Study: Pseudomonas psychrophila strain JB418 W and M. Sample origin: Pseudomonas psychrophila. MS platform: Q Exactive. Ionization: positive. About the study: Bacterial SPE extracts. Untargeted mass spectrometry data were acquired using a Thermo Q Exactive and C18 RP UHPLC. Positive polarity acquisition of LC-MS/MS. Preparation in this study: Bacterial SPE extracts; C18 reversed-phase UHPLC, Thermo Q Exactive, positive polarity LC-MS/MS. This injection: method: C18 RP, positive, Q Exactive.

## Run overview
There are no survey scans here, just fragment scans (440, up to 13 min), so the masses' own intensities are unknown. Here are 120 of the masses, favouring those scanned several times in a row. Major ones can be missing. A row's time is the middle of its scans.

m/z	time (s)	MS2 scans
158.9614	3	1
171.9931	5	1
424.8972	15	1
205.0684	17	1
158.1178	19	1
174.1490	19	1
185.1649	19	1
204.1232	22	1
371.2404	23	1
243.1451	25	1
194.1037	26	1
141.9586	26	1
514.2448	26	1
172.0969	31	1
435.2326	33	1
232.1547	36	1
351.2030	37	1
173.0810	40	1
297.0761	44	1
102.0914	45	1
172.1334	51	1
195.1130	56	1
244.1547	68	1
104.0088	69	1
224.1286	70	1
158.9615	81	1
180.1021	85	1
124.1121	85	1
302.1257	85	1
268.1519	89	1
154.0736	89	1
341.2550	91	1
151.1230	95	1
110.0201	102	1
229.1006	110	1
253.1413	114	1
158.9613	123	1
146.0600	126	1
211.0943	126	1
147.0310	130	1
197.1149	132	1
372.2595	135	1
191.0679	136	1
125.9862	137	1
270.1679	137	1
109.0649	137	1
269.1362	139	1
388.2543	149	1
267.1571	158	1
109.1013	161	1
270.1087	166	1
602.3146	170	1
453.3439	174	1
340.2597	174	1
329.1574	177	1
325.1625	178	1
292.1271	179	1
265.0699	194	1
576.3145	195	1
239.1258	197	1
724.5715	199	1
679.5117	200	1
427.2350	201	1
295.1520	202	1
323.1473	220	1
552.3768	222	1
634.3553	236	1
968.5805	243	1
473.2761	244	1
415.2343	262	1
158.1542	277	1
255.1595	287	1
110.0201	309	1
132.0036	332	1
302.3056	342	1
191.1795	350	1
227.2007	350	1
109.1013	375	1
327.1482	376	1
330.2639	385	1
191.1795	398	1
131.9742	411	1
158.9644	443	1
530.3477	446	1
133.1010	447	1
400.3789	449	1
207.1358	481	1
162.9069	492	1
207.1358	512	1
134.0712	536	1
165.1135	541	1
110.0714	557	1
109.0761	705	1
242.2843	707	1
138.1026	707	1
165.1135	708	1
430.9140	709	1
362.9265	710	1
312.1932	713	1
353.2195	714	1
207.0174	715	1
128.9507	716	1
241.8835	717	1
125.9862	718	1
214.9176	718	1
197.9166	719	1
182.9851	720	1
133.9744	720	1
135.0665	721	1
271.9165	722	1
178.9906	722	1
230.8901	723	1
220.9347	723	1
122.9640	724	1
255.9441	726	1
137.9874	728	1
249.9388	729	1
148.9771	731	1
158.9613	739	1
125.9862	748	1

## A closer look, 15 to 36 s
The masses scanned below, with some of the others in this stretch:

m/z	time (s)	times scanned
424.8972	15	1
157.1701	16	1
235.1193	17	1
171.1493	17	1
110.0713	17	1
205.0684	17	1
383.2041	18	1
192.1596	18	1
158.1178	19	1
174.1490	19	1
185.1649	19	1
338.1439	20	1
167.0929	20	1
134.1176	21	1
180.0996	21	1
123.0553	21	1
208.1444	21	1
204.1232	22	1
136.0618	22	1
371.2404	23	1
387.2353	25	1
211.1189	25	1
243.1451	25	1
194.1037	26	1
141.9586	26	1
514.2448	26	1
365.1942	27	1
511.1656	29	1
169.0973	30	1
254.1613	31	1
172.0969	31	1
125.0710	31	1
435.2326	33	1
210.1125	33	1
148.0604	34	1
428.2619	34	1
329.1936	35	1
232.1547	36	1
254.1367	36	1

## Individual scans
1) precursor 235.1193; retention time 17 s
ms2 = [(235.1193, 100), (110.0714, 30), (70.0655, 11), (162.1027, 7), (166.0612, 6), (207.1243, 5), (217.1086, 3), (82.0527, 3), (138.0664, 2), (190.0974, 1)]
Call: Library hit: Cyclo(his-pro); C11H14N4O2; [M+H]+; O=C1NC(Cc2cnc[nH]2)C(=O)N2CCCC12.
Assigned peaks: m/z 235.1193 precursor; m/z 217.1086 C11H13N4O+; m/z 207.1243 C10H15N4O+; m/z 190.0974 C10H12N3O+; m/z 166.0612 C7H8N3O2+; m/z 162.1027 C9H12N3+; m/z 138.0664 C6H8N3O+; m/z 110.0714 C5H8N3+; m/z 70.0655 C4H8N+

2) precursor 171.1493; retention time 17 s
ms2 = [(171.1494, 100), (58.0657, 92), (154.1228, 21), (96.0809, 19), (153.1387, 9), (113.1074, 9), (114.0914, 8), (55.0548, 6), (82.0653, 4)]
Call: Ion C9H19N2O+, likely [M+H]+ of C9H18N2O; structure open. Confidence 0.98.
Possible structures for C9H18N2O [M+H]+ (probability): 38% CC1(C)CC(=NO)CC(C)(C)N1; 62% none of these
Assigned peaks: m/z 171.1494 precursor; m/z 154.1228 C9H16NO+; m/z 153.1387 C9H17N2+; m/z 114.0914 C6H12NO+; m/z 113.1074 C6H13N2+; m/z 96.0809 C6H10N+; m/z 82.0653 C5H8N+; m/z 58.0657 C3H8N+; m/z 55.0548 C4H7+

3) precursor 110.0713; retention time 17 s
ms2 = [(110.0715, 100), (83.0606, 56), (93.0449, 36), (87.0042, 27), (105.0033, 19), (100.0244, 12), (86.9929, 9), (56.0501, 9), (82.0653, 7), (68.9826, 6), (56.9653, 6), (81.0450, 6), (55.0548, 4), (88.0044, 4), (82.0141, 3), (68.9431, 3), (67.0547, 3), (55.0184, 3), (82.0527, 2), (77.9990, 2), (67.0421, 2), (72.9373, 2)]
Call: Ion formula C5H8N3+; adduct and structure open. May be an in-source fragment. Confidence 1.00.
Assigned peaks: m/z 110.0715 precursor; m/z 93.0449 C5H5N2+; m/z 83.0606 C4H7N2+; m/z 81.0450 C4H5N2+; m/z 56.0501 C3H6N+; m/z 55.0548 C4H7+

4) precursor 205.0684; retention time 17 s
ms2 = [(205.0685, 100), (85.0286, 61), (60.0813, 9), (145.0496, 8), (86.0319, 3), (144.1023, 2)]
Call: [M+Na]+ of C6H14O6: Mannitol, OCC(O)C(O)C(O)C(O)CO, or an isomer much like it. Confidence 0.93.
Assigned peaks: m/z 205.0685 precursor; m/z 145.0496 C6H9O4+; m/z 85.0286 C4H5O2+

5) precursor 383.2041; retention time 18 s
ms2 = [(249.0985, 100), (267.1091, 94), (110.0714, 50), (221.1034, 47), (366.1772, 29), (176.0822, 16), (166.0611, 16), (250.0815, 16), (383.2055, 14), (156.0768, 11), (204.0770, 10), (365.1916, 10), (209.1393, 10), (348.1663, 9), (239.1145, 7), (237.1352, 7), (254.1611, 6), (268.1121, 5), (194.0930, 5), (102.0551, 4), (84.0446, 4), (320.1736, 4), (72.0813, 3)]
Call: Ion C16H27N6O5+, likely [M+H]+ of C16H26N6O5; structure open. Confidence 0.99. Likely class: Polypeptides.
Possible structures for C16H26N6O5 [M+H]+ (probability): 22% CC(C)C(NC(=O)C(Cc1cnc[nH]1)NC(=O)C(N)CCC(=O)O)C(N)=O (in silico); 78% none of these
Assigned peaks: m/z 383.2055 precursor; m/z 366.1772 C16H24N5O5+; m/z 348.1663 C16H22N5O4+; m/z 267.1091 C11H15N4O4+; m/z 254.1611 C11H20N5O2+; m/z 249.0985 C11H13N4O3+; m/z 239.1145 C10H15N4O3+; m/z 237.1352 C11H17N4O2+; m/z 221.1034 C10H13N4O2+; m/z 204.0770 C10H10N3O2+; m/z 194.0930 C9H12N3O2+; m/z 176.0822 C9H10N3O+; m/z 166.0611 C7H8N3O2+; m/z 156.0768 C6H10N3O2+; m/z 110.0714 C5H8N3+; m/z 102.0551 C4H8NO2+; m/z 84.0446 C4H6NO+

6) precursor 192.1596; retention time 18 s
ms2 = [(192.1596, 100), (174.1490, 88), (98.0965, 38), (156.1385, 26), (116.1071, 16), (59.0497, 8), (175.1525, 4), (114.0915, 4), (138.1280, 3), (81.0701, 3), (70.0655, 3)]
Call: C9H21NO3, seen as [M+H]+. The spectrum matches Triisopropanolamine, CC(O)CN(CC(C)O)CC(C)O (MSI level 2).
Assigned peaks: m/z 192.1596 precursor; m/z 174.1490 C9H20NO2+; m/z 156.1385 C9H18NO+; m/z 138.1280 C9H16N+; m/z 116.1071 C6H14NO+; m/z 114.0915 C6H12NO+; m/z 98.0965 C6H12N+; m/z 81.0701 C6H9+; m/z 59.0497 C3H7O+

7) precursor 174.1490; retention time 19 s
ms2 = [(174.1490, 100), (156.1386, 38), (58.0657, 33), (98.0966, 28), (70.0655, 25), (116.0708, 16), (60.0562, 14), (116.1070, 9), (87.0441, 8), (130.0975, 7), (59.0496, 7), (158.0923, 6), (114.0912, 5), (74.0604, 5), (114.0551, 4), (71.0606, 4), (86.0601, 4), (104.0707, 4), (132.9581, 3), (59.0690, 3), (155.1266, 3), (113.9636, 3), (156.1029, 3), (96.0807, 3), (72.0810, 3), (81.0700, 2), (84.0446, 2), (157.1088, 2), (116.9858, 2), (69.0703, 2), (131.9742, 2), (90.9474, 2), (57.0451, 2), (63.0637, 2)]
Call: Comes out with scan 6, and together they fit one molecule, C9H21NO3, as [M+H]+ there and [M+H-H2O]+ here. So this ion is probably C9H20NO2+.
Assigned peaks: m/z 174.1490 precursor; m/z 156.1386 C9H18NO+; m/z 116.1070 C6H14NO+; m/z 116.0708 C5H10NO2+; m/z 114.0912 C6H12NO+; m/z 104.0707 C4H10NO2+; m/z 98.0966 C6H12N+; m/z 96.0807 C6H10N+; m/z 87.0441 C4H7O2+; m/z 86.0601 C4H8NO+; m/z 84.0446 C4H6NO+; m/z 81.0700 C6H9+; m/z 74.0604 C3H8NO+; m/z 72.0810 C4H10N+; m/z 70.0655 C4H8N+; m/z 69.0703 C5H9+; m/z 59.0496 C3H7O+; m/z 58.0657 C3H8N+

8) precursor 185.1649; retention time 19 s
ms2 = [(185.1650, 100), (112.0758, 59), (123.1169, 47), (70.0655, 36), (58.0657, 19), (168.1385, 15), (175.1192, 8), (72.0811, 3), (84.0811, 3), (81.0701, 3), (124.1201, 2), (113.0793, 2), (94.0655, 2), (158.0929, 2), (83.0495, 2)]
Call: Ion formula C10H21N2O+; adduct and structure open. Confidence 1.00.
Assigned peaks: m/z 185.1650 precursor; m/z 168.1385 C10H18NO+; m/z 123.1169 C9H15+; m/z 112.0758 C6H10NO+; m/z 84.0811 C5H10N+; m/z 81.0701 C6H9+; m/z 72.0811 C4H10N+; m/z 70.0655 C4H8N+; m/z 58.0657 C3H8N+

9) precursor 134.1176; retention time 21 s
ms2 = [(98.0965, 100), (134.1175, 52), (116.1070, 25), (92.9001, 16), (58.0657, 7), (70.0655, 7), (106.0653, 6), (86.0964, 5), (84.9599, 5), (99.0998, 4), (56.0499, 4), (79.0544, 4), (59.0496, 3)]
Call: C6H15NO2, [M+H]+: Diisopropanolamine or an isomer (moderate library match). C(C)(O)CNCC(C)O.
Assigned peaks: m/z 134.1175 precursor; m/z 116.1070 C6H14NO+; m/z 98.0965 C6H12N+; m/z 70.0655 C4H8N+; m/z 59.0496 C3H7O+; m/z 58.0657 C3H8N+; m/z 56.0499 C3H6N+

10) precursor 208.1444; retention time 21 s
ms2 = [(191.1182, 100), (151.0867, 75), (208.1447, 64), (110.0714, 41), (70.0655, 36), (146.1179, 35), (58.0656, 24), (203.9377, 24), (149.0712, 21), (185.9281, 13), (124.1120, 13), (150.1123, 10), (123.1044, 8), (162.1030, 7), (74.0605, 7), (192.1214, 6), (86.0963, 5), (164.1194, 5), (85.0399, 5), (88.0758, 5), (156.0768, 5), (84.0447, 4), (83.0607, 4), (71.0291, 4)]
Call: Ion formula C11H18N3O+; adduct and structure open. Confidence 0.99.
Assigned peaks: m/z 208.1447 precursor; m/z 191.1182 C11H15N2O+; m/z 162.1030 C9H12N3+; m/z 151.0867 C8H11N2O+; m/z 149.0712 C8H9N2O+; m/z 124.1120 C8H14N+; m/z 110.0714 C5H8N3+; m/z 88.0758 C4H10NO+; m/z 86.0963 C5H12N+; m/z 85.0399 C3H5N2O+; m/z 84.0447 C4H6NO+; m/z 83.0607 C4H7N2+; m/z 74.0605 C3H8NO+; m/z 70.0655 C4H8N+; m/z 58.0656 C3H8N+

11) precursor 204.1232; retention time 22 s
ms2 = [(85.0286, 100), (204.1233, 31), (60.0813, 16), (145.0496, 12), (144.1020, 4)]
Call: C9H18NO4, seen as [M]+. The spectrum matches Acetylcarnitine, CC(=O)OC(CC(=O)O)C[N+](C)(C)C (MSI level 2). Lipid shorthand: CAR 2:0.
Assigned peaks: m/z 204.1233 precursor; m/z 145.0496 C6H9O4+ from *CC(CC(=O)O)OC(C)=O; m/z 144.1020 C7H14NO2+; m/z 85.0286 C4H5O2+ acylcarnitine marker; m/z 60.0813 C3H10N+ protonated trimethylamine

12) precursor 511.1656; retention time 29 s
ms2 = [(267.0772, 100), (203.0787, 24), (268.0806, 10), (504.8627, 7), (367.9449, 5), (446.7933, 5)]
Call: Tentative composition C20H32N4NaO6S2+. Confidence 0.88. Likely class: Carboxylic acids and derivatives.
Assigned peaks: m/z 203.0787 C9H12N2NaO2+

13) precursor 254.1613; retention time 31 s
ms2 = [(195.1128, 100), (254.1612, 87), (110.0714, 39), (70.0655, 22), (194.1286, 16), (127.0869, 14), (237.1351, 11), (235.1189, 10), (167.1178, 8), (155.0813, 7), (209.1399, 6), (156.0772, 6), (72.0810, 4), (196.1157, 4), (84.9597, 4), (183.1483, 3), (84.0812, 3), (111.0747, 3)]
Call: Ion formula C11H20N5O2+; adduct and structure open. Confidence 0.96. Likely class: Carboxylic acids and derivatives.
Possible structures for C11H19N5O2 [M+H]+ (probability): 24% Verpacamide A, NC(N)=NCCCC1NC(=O)C2CCCN2C1=O; 76% none of these
Assigned peaks: m/z 254.1612 precursor; m/z 237.1351 C11H17N4O2+; m/z 209.1399 C10H17N4O+; m/z 195.1128 C10H15N2O2+; m/z 194.1286 C10H16N3O+; m/z 167.1178 C9H15N2O+; m/z 156.0772 C6H10N3O2+; m/z 155.0813 C7H11N2O2+; m/z 127.0869 C6H11N2O+; m/z 110.0714 C5H8N3+; m/z 72.0810 C4H10N+; m/z 70.0655 C4H8N+

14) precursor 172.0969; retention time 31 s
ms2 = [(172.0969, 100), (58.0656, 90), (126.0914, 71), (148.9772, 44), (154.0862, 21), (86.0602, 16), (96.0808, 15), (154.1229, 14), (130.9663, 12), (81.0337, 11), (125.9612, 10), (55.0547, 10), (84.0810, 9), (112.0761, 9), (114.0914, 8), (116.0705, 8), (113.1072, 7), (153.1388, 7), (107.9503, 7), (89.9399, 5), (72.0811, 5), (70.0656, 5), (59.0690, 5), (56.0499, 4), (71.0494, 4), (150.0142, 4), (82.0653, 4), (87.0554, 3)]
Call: Ion formula C8H14NO3+; adduct and structure open. Confidence 0.97.
Assigned peaks: m/z 172.0969 precursor; m/z 154.0862 C8H12NO2+; m/z 126.0914 C7H12NO+; m/z 116.0705 C5H10NO2+; m/z 114.0914 C6H12NO+; m/z 112.0761 C6H10NO+; m/z 96.0808 C6H10N+; m/z 86.0602 C4H8NO+; m/z 84.0810 C5H10N+; m/z 81.0337 C5H5O+; m/z 72.0811 C4H10N+; m/z 71.0494 C4H7O+; m/z 70.0656 C4H8N+; m/z 58.0656 C3H8N+; m/z 56.0499 C3H6N+; m/z 55.0547 C4H7+

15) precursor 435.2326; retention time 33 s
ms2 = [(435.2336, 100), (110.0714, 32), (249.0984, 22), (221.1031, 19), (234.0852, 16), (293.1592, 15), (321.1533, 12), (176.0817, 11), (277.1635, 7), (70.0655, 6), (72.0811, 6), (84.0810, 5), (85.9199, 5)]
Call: Fragments with one fitting formula: 110.0714 C5H8N3+, 84.0810 C5H10N+, 72.0811 C4H10N+, 70.0655 C4H8N+. Often a marker: 110.0714 (histidine immonium), 70.0655 (proline immonium); isomers are possible.

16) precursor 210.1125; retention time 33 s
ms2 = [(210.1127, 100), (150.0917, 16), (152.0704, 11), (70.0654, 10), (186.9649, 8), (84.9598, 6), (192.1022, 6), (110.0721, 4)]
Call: Ion C11H16NO3+, likely [M+H]+ of C11H15NO3; structure open. Confidence 0.90.
Assigned peaks: m/z 210.1127 precursor; m/z 192.1022 C11H14NO2+; m/z 152.0704 C8H10NO2+; m/z 150.0917 C9H12NO+; m/z 70.0654 C4H8N+

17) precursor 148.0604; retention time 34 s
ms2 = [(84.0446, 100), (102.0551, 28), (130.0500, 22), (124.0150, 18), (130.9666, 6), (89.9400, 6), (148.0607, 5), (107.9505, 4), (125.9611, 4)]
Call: glutamic acid, C5H9NO4, [M+H]+, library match (level 2). SMILES NC(CCC(=O)O)C(=O)O. Class: Organic acids and derivatives > Carboxylic acids and derivatives.
Assigned peaks: m/z 148.0607 precursor; m/z 130.0500 C5H8NO3+; m/z 102.0551 C4H8NO2+; m/z 84.0446 C4H6NO+

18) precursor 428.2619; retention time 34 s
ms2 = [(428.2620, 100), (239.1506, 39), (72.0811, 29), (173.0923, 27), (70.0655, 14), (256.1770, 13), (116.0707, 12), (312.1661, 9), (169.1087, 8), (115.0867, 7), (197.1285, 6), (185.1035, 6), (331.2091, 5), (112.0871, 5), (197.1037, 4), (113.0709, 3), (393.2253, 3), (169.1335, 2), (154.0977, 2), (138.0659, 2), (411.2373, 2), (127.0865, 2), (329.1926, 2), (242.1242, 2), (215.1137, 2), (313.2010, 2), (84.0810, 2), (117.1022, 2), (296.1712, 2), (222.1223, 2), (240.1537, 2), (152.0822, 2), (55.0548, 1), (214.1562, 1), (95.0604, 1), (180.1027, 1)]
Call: Ion C18H34N7O5+, likely [M+H]+ of C18H33N7O5; structure open. Confidence 1.00. Likely class: Polypeptides.
Possible structures for C18H33N7O5 [M+H]+ (probability): 17% CC(C)C(N)C(=O)NC(CCCNC(=N)N)C(=O)NCC(=O)N1CCCC1C(=O)O (in silico); 83% none of these
Assigned peaks: m/z 428.2620 precursor; m/z 393.2253 C18H29N6O4+; m/z 331.2091 C13H27N6O4+; m/z 329.1926 C13H25N6O4+; m/z 312.1661 C13H22N5O4+; m/z 296.1712 C13H22N5O3+; m/z 256.1770 C11H22N5O2+; m/z 242.1242 C9H16N5O3+; m/z 239.1506 C11H19N4O2+; m/z 215.1137 C8H15N4O3+; m/z 197.1285 C10H17N2O2+; m/z 197.1037 C8H13N4O2+; m/z 185.1035 C7H13N4O2+; m/z 173.0923 C7H13N2O3+; m/z 169.1335 C9H17N2O+; m/z 169.1087 C7H13N4O+; m/z 154.0977 C7H12N3O+; m/z 138.0659 C6H8N3O+; m/z 127.0865 C6H11N2O+; m/z 117.1022 C5H13N2O+; m/z 116.0707 C5H10NO2+; m/z 115.0867 C5H11N2O+; m/z 113.0709 C5H9N2O+; m/z 112.0871 C5H10N3+; m/z 84.0810 C5H10N+; m/z 72.0811 C4H10N+; m/z 70.0655 C4H8N+

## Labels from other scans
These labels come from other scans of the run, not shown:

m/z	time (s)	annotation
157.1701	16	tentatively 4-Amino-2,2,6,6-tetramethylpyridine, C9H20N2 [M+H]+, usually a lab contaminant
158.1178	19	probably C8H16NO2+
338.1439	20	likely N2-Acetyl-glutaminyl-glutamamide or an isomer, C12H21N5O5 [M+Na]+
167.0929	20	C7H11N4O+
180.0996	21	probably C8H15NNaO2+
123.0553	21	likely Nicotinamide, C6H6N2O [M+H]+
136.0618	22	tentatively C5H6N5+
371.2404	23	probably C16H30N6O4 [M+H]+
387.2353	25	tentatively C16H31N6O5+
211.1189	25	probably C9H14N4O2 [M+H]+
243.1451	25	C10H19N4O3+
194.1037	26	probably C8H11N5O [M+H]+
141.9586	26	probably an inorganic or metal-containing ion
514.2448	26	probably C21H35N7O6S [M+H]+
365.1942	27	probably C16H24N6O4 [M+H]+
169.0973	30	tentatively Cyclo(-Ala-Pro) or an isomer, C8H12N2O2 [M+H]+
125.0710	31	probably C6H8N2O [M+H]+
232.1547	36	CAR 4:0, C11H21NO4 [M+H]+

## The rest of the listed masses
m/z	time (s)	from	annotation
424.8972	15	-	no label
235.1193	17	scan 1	putatively Cyclo(his-pro), C11H14N4O2 [M+H]+
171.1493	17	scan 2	probably C9H18N2O [M+H]+
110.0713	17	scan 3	C5H8N3+
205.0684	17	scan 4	Mannitol or an isomer, C6H14O6 [M+Na]+
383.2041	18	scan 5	probably C16H26N6O5 [M+H]+
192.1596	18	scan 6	putatively Triisopropanolamine, C9H21NO3 [M+H]+, usually a lab contaminant
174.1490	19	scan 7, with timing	probably [M+H-H2O]+ of the molecule that gives 192.1596 (putatively Triisopropanolamine), usually a lab contaminant
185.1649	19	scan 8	C10H21N2O+
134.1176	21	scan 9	tentatively Diisopropanolamine or an isomer, C6H15NO2 [M+H]+, usually a lab contaminant
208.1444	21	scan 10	C11H18N3O+
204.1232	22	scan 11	putatively Acetylcarnitine, C9H18NO4 [M]+
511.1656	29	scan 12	tentatively C20H32N4NaO6S2+
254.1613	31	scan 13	C11H20N5O2+
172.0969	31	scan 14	C8H14NO3+
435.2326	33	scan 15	no label
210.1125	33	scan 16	probably C11H15NO3 [M+H]+
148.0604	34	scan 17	putatively glutamic acid, C5H9NO4 [M+H]+
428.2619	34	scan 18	probably C18H33N7O5 [M+H]+
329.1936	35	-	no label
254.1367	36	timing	probably [M+Na]+ of the molecule that gives 232.1547 (CAR 4:0)

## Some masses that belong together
- At 18 s, 2 masses probably come from one molecule, putatively Triisopropanolamine (C9H21NO3), usually a lab contaminant: 192.1596 [M+H]+ and 174.1490 [M+H-H2O]+.
- At 36 s, 2 masses probably come from one molecule, CAR 4:0 (C11H21NO4): 232.1547 [M+H]+ and 254.1367 [M+Na]+.